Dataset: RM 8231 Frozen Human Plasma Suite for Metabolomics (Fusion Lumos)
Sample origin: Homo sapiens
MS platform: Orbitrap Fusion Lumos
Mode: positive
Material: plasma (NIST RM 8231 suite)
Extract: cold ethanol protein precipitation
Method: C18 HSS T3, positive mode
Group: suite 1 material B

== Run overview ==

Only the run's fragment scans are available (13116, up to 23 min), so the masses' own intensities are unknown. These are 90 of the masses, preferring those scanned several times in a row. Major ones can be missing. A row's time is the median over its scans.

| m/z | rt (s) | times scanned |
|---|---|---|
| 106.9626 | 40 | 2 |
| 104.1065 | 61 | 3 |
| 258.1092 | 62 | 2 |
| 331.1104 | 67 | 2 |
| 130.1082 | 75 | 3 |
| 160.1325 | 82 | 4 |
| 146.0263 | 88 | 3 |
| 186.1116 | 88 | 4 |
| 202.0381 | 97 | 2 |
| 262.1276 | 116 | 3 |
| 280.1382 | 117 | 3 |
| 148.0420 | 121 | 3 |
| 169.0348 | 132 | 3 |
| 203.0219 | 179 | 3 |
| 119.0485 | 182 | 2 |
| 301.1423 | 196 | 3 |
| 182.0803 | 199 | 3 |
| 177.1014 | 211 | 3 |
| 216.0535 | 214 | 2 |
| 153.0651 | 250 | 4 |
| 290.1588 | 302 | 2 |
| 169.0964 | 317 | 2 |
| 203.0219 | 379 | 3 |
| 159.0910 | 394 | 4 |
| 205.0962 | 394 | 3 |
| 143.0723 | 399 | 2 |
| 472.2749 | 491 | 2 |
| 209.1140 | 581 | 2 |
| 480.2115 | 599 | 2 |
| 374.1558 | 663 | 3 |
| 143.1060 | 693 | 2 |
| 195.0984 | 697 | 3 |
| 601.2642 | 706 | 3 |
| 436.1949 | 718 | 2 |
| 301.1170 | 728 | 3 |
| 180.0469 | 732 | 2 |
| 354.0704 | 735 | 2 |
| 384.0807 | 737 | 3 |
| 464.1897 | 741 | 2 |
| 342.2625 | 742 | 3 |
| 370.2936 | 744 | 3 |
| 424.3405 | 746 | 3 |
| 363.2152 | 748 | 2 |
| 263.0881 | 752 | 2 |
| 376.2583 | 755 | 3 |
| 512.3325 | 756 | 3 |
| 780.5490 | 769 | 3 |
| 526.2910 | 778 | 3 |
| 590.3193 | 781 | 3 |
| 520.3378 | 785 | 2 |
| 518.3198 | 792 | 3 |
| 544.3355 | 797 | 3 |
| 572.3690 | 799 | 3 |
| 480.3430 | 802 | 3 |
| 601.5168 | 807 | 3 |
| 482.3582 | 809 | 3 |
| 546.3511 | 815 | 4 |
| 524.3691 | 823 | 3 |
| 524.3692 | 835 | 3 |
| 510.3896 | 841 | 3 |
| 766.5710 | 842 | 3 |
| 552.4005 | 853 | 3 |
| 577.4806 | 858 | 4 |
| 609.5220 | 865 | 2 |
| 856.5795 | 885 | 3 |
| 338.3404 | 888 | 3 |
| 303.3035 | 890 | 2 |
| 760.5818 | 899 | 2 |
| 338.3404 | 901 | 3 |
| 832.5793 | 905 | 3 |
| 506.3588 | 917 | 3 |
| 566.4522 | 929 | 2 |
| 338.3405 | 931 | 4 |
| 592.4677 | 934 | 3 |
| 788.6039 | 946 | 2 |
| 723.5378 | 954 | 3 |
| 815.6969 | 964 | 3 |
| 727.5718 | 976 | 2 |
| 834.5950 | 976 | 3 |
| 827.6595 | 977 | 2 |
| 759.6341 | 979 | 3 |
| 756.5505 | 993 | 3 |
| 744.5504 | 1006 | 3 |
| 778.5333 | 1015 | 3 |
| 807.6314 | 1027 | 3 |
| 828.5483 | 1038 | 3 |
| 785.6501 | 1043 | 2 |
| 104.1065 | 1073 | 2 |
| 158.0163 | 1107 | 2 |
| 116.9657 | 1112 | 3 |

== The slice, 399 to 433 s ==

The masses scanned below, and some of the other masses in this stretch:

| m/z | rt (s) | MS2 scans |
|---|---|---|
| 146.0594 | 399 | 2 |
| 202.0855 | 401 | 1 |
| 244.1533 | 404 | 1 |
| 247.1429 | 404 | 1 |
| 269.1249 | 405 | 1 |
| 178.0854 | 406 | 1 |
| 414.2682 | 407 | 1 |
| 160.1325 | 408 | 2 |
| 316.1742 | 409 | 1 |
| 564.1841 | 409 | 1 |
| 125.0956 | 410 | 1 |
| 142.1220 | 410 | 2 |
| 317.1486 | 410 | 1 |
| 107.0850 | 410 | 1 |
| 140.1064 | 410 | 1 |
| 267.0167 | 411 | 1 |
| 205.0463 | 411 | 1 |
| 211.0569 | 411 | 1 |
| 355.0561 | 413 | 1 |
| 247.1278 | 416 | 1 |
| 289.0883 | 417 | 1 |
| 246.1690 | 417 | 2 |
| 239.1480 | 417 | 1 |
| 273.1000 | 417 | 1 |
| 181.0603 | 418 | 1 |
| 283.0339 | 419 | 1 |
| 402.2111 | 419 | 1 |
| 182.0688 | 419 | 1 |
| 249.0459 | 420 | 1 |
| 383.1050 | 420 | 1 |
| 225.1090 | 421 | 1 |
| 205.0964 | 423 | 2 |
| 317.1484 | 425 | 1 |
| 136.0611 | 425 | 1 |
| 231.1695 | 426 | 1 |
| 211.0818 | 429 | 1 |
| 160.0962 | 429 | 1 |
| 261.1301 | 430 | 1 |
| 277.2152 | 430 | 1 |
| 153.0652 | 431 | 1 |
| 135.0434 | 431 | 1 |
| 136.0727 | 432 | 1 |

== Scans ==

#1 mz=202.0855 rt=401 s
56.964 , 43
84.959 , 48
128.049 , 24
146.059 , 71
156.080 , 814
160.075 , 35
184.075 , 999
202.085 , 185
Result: Formula C12H11NO2 ([M+H]+), rings plus double bonds: 8. No structure assigned.
Annotated peaks: m/z 146.059 C9H8NO+; m/z 156.080 C11H10N+; m/z 202.085 C12H12NO2+ (precursor)

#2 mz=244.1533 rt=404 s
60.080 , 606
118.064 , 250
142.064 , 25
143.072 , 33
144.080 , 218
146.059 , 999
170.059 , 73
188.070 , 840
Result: Composition C12H22NO4+; not identified further. Likely class: Fatty Acyls.
Annotated peaks: m/z 60.080 C3H10N+; m/z 118.064 C8H8N+; m/z 144.080 C10H10N+; m/z 146.059 C9H8NO+

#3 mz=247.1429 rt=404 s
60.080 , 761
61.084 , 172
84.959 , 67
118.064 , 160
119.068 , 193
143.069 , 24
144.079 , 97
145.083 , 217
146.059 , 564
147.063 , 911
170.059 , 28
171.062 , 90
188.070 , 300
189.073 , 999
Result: Composition C14H19N2O2+; not identified further. Much of the strong signal is not assigned to this ion.

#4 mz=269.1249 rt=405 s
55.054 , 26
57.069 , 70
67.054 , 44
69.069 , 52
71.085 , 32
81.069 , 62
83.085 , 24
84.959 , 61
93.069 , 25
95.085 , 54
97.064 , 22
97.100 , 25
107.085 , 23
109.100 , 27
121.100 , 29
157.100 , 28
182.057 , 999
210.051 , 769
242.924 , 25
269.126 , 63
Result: Likely Hypaphorine, C[N+](C)(C)C(Cc1c[nH]c2ccccc12)C(=O)O (C14H18N2O2, [M+Na]+).
Chance of each structure: Hypaphorine, C[N+](C)(C)C(Cc1c[nH]c2ccccc12)C(=O)O as [M+Na]+ 0.78; 3-(1H-indol-3-yl)-2-(propylamino)propanoic acid, CCCNC(Cc1c[nH]c2ccccc12)C(=O)O as [M+Na]+ 0.07; something else 0.15
Annotated peaks: m/z 57.069 C4H9+; m/z 67.054 C5H7+; m/z 69.069 C5H9+; m/z 81.069 C6H9+; m/z 95.085 C7H11+; m/z 182.057 C10H9NNaO+; m/z 210.051 C11H9NNaO2+; m/z 269.126 C14H18N2NaO2+ (precursor)

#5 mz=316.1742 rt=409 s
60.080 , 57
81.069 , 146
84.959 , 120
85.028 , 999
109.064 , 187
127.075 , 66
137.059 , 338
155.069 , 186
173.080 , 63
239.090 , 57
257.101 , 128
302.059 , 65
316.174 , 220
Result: acylcarnitine; CAR 8:2;O2; C15H25NO6; [M+H]+.
Annotated peaks: m/z 60.080 C3H10N+; m/z 81.069 C6H9+; m/z 85.028 C4H5O2+; m/z 109.064 C7H9O+; m/z 127.075 C7H11O2+; m/z 137.059 C8H9O2+; m/z 155.069 C8H11O3+; m/z 173.080 C8H13O4+; m/z 239.090 C12H15O5+; m/z 316.174 C15H26NO6+ (precursor)

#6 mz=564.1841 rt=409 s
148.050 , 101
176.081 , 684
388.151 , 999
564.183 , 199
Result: C25H31ClN5O8+; most likely C25H30ClN5O8 as [M+H]+. No structure assigned. Likely class: Diazinanes.
Chance of each structure for C25H30ClN5O8 [M+H]+: O=C(O)C1OC(Oc2ccc(N3CCN(CCCn4nc5ccccn5c4=O)CC3)cc2Cl)C(O)C(O)C1O (in silico) 0.21; something else 0.79
Annotated peaks: m/z 148.050 C7H6N3O+; m/z 176.081 C9H10N3O+; m/z 564.183 C25H31ClN5O8+ (precursor)

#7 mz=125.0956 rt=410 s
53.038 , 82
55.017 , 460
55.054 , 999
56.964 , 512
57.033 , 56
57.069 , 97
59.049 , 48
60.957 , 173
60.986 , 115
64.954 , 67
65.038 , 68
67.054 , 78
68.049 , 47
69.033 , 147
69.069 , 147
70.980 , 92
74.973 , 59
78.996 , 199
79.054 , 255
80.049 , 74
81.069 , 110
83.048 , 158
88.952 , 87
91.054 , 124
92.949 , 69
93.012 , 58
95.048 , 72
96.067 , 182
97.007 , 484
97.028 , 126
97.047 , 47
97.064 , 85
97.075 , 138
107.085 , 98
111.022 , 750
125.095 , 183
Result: Composition C8H13O+; not identified further. May be an in-source fragment.

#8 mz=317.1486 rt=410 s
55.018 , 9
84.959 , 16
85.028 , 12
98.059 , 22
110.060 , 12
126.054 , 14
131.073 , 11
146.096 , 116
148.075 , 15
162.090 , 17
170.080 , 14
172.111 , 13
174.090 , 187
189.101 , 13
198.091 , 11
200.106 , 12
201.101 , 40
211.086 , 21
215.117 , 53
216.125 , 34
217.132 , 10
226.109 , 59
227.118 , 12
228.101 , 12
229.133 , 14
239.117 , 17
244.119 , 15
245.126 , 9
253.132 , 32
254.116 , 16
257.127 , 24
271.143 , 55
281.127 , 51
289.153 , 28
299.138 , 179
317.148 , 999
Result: C17H21N2O4+; most likely C17H20N2O4 as [M+H]+. No structure assigned.
Annotated peaks: m/z 55.018 C3H3O+; m/z 85.028 C4H5O2+; m/z 98.059 C5H8NO+; m/z 110.060 C6H8NO+; m/z 126.054 C6H8NO2+; m/z 146.096 C10H12N+; m/z 148.075 C9H10NO+; m/z 162.090 C10H12NO+; m/z 170.080 C8H12NO3+; m/z 172.111 C12H14N+; m/z 174.090 C11H12NO+; m/z 189.101 C11H13N2O+; m/z 200.106 C13H14NO+; m/z 201.101 C12H13N2O+; m/z 211.086 C13H11N2O+; m/z 215.117 C13H15N2O+; m/z 216.125 C13H16N2O+•; m/z 217.132 C13H17N2O+; m/z 226.109 C14H14N2O+•; m/z 229.133 C14H17N2O+; m/z 239.117 C15H15N2O+; m/z 245.126 C14H17N2O2+; m/z 253.132 C16H17N2O+; m/z 254.116 C16H16NO2+; m/z 257.127 C15H17N2O2+; m/z 271.143 C16H19N2O2+; m/z 281.127 C17H17N2O2+; m/z 289.153 C16H21N2O3+; m/z 299.138 C17H19N2O3+; m/z 317.148 C17H21N2O4+ (precursor)

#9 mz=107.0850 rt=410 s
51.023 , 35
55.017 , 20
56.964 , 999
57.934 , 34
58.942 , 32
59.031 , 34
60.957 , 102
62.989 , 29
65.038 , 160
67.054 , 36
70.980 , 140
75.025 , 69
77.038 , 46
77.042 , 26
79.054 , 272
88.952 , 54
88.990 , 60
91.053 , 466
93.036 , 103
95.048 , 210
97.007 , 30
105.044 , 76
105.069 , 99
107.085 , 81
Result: Composition C8H11+; not identified further. Another ion of the same compound would help confirm this. Much of the strong signal is not assigned to this ion.

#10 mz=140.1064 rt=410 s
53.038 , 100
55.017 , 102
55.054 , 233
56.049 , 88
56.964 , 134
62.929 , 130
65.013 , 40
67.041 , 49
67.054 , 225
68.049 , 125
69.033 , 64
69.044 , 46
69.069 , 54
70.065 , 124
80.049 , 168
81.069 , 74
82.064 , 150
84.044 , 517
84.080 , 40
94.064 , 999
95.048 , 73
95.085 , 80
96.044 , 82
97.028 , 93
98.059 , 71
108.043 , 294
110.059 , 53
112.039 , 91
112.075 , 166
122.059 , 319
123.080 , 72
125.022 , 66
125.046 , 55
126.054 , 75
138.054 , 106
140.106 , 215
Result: C8H14NO+; most likely C8H13NO as [M+H]+. No structure assigned.
Annotated peaks: m/z 53.038 C4H5+; m/z 55.017 C3H3O+; m/z 55.054 C4H7+; m/z 56.049 C3H6N+; m/z 67.054 C5H7+; m/z 68.049 C4H6N+; m/z 69.033 C4H5O+; m/z 69.069 C5H9+; m/z 70.065 C4H8N+; m/z 80.049 C5H6N+; m/z 81.069 C6H9+; m/z 82.064 C5H8N+; m/z 84.044 C4H6NO+; m/z 84.080 C5H10N+; m/z 94.064 C6H8N+; m/z 95.048 C6H7O+; m/z 95.085 C7H11+; m/z 96.044 C5H6NO+; m/z 98.059 C5H8NO+; m/z 110.059 C6H8NO+; m/z 112.075 C6H10NO+; m/z 123.080 C8H11O+; m/z 140.106 C8H14NO+ (precursor)

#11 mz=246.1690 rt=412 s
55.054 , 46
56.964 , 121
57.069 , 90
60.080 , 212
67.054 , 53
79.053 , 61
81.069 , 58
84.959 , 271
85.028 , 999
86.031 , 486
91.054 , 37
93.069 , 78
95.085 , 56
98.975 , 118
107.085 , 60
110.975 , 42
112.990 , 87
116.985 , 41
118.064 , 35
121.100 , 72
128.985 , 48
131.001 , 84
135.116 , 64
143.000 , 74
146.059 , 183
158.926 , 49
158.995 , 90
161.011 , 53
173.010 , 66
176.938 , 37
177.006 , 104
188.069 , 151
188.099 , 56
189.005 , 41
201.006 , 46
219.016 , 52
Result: Composition C12H24NO4+; not identified further. Much of the strong signal is not assigned to this ion.

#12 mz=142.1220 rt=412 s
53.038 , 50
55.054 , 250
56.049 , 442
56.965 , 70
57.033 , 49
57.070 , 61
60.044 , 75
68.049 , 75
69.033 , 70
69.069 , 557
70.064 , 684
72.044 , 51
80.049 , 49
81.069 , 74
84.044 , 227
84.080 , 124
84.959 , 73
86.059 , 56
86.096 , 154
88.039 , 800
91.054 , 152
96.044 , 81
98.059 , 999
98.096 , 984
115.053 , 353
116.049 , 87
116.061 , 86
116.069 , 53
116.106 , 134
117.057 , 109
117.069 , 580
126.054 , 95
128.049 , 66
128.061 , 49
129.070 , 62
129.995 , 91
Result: Composition C8H16NO+; not identified further.
Annotated peaks: m/z 53.038 C4H5+; m/z 55.054 C4H7+; m/z 56.049 C3H6N+; m/z 57.033 C3H5O+; m/z 57.070 C4H9+; m/z 60.044 C2H6NO+; m/z 68.049 C4H6N+; m/z 69.033 C4H5O+; m/z 69.069 C5H9+; m/z 70.064 C4H8N+; m/z 72.044 C3H6NO+; m/z 80.049 C5H6N+; m/z 81.069 C6H9+; m/z 84.044 C4H6NO+; m/z 84.080 C5H10N+; m/z 86.059 C4H8NO+; m/z 86.096 C5H12N+; m/z 98.059 C5H8NO+; m/z 98.096 C6H12N+; m/z 116.106 C6H14NO+

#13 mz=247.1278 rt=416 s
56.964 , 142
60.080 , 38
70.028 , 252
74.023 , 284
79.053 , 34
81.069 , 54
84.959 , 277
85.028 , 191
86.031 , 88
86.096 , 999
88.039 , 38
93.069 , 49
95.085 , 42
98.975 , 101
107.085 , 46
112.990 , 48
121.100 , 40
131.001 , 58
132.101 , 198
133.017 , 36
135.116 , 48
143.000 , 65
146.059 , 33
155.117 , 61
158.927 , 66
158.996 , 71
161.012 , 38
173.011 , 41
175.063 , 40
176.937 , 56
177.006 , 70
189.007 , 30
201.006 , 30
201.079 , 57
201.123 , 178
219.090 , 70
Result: C10H19N2O5+; most likely C10H18N2O5 as [M+H]+. No structure assigned.
Chance of each structure for C10H18N2O5 [M+H]+: beta-Aspartylleucine, CC(C)CC(NC(=O)CC(N)C(=O)O)C(=O)O 0.21; Leu-Asp, CC(C)CC(N)C(=O)NC(CC(=O)O)C(=O)O 0.05; something else 0.74
Annotated peaks: m/z 70.028 C3H4NO+; m/z 74.023 C2H4NO2+; m/z 81.069 C6H9+; m/z 85.028 C4H5O2+; m/z 86.096 C5H12N+; m/z 93.069 C7H9+; m/z 95.085 C7H11+; m/z 107.085 C8H11+; m/z 121.100 C9H13+; m/z 132.101 C6H14NO2+; m/z 155.117 C8H15N2O+; m/z 201.123 C9H17N2O3+

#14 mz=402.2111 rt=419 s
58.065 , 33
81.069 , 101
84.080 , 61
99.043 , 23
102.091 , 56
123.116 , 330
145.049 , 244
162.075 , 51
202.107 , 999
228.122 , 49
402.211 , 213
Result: Composition C19H32NO8+; not identified further. Likely class: Carboxylic acids and derivatives.
Annotated peaks: m/z 81.069 C6H9+; m/z 84.080 C5H10N+; m/z 102.091 C5H12NO+; m/z 123.116 C9H15+; m/z 145.049 C6H9O4+; m/z 162.075 C6H12NO4+; m/z 202.107 C9H16NO4+; m/z 228.122 C11H18NO4+; m/z 402.211 C19H32NO8+ (precursor)

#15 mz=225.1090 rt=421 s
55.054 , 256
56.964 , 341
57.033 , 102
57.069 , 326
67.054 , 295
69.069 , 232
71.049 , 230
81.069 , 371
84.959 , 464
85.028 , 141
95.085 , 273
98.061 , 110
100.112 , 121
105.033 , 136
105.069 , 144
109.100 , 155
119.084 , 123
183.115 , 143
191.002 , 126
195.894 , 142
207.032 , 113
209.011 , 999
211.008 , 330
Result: Ion formula probably C10H18NaO4+.

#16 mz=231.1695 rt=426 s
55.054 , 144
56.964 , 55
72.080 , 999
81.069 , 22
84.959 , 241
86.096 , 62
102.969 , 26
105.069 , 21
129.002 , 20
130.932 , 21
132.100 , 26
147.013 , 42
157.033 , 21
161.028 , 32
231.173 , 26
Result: C11H23N2O3+; most likely C11H22N2O3 as [M+H]+. No structure assigned. Likely class: Carboxylic acids and derivatives.
Chance of each structure for C11H22N2O3 [M+H]+: Valylleucine, CC(C)CC(NC(=O)C(N)C(C)C)C(=O)O 0.06; ValylIsoleucine, CCC(C)C(NC(=O)C(N)C(C)C)C(=O)O 0.04; something else 0.90
Annotated peaks: m/z 55.054 C4H7+; m/z 72.080 C4H10N+; m/z 86.096 C5H12N+

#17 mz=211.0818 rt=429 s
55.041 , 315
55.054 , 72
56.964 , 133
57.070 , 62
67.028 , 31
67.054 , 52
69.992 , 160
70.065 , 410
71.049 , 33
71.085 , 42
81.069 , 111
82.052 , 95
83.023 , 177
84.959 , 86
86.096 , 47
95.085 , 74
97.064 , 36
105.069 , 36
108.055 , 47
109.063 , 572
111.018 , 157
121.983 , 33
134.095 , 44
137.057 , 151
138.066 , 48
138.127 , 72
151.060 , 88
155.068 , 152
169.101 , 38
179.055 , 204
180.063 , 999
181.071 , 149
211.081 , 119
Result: C8H11N4O3+; most likely C8H10N4O3 as [M+H]+. No structure assigned.
Annotated peaks: m/z 55.054 C4H7+; m/z 57.070 C4H9+; m/z 67.054 C5H7+; m/z 69.992 C2NO2+; m/z 70.065 C4H8N+; m/z 71.085 C5H11+; m/z 81.069 C6H9+; m/z 83.023 C3H3N2O+; m/z 108.055 C5H6N3+; m/z 109.063 C5H7N3+•; m/z 111.018 C4H3N2O2+; m/z 137.057 C6H7N3O+•; m/z 138.066 C6H8N3O+; m/z 151.060 C6H7N4O+; m/z 179.055 C7H7N4O2+; m/z 180.063 C7H8N4O2+•; m/z 181.071 C7H9N4O2+; m/z 211.081 C8H11N4O3+ (precursor)

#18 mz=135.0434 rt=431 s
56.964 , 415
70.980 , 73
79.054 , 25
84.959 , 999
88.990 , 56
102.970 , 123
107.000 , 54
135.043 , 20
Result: Composition C8H7O2+; not identified further. May be an in-source fragment. Much of the strong signal is not assigned to this ion.

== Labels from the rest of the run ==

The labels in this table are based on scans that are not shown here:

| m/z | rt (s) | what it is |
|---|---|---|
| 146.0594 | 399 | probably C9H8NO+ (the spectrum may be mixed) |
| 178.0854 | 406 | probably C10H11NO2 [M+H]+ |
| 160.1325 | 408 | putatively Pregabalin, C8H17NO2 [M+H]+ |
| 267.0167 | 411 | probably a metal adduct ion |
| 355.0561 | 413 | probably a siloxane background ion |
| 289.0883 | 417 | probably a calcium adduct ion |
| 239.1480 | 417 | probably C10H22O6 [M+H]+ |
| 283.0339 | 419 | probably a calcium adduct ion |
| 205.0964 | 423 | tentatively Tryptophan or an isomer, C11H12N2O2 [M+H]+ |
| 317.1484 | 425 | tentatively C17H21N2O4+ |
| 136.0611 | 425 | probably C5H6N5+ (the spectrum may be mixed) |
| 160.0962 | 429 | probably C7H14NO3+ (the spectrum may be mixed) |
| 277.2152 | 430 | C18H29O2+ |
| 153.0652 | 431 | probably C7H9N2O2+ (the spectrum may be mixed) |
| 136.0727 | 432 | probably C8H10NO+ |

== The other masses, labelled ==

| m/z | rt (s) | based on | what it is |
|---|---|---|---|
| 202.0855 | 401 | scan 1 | probably C12H11NO2 [M+H]+ |
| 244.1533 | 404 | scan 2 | C12H22NO4+ |
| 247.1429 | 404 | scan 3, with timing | probably [M+H]+ of the molecule that gives 269.1249 (likely Hypaphorine) |
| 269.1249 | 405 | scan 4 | likely Hypaphorine, C14H18N2O2 [M+Na]+ |
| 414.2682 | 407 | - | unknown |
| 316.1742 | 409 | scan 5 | CAR 8:2;O2, C15H25NO6 [M+H]+ |
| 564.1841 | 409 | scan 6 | probably C25H30ClN5O8 [M+H]+ |
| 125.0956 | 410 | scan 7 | probably C8H13O+ |
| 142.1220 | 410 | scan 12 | C8H16NO+ |
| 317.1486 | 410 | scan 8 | probably C17H20N2O4 [M+H]+ |
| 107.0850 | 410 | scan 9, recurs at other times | probably C8H11+ (the spectrum may be mixed) (perhaps background, or a peak's tail) |
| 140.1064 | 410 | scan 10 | probably C8H13NO [M+H]+ |
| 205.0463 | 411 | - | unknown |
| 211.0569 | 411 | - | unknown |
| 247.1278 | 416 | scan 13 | probably C10H18N2O5 [M+H]+ |
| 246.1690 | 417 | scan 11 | probably C12H24NO4+ (the spectrum may be mixed) |
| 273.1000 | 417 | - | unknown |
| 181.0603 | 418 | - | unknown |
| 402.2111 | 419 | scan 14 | C19H32NO8+ |
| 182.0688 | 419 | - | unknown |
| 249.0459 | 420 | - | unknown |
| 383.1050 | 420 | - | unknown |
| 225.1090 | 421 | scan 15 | tentatively C10H18NaO4+ |
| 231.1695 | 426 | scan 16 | probably C11H22N2O3 [M+H]+ |
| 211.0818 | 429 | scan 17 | probably C8H10N4O3 [M+H]+ |
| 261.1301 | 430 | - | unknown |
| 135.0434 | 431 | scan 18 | probably C8H7O2+ (the spectrum may be mixed) |

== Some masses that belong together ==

- At 405 s, 2 masses probably come from one molecule, likely Hypaphorine (C14H18N2O2): 269.1249 [M+Na]+ and 247.1429 [M+H]+.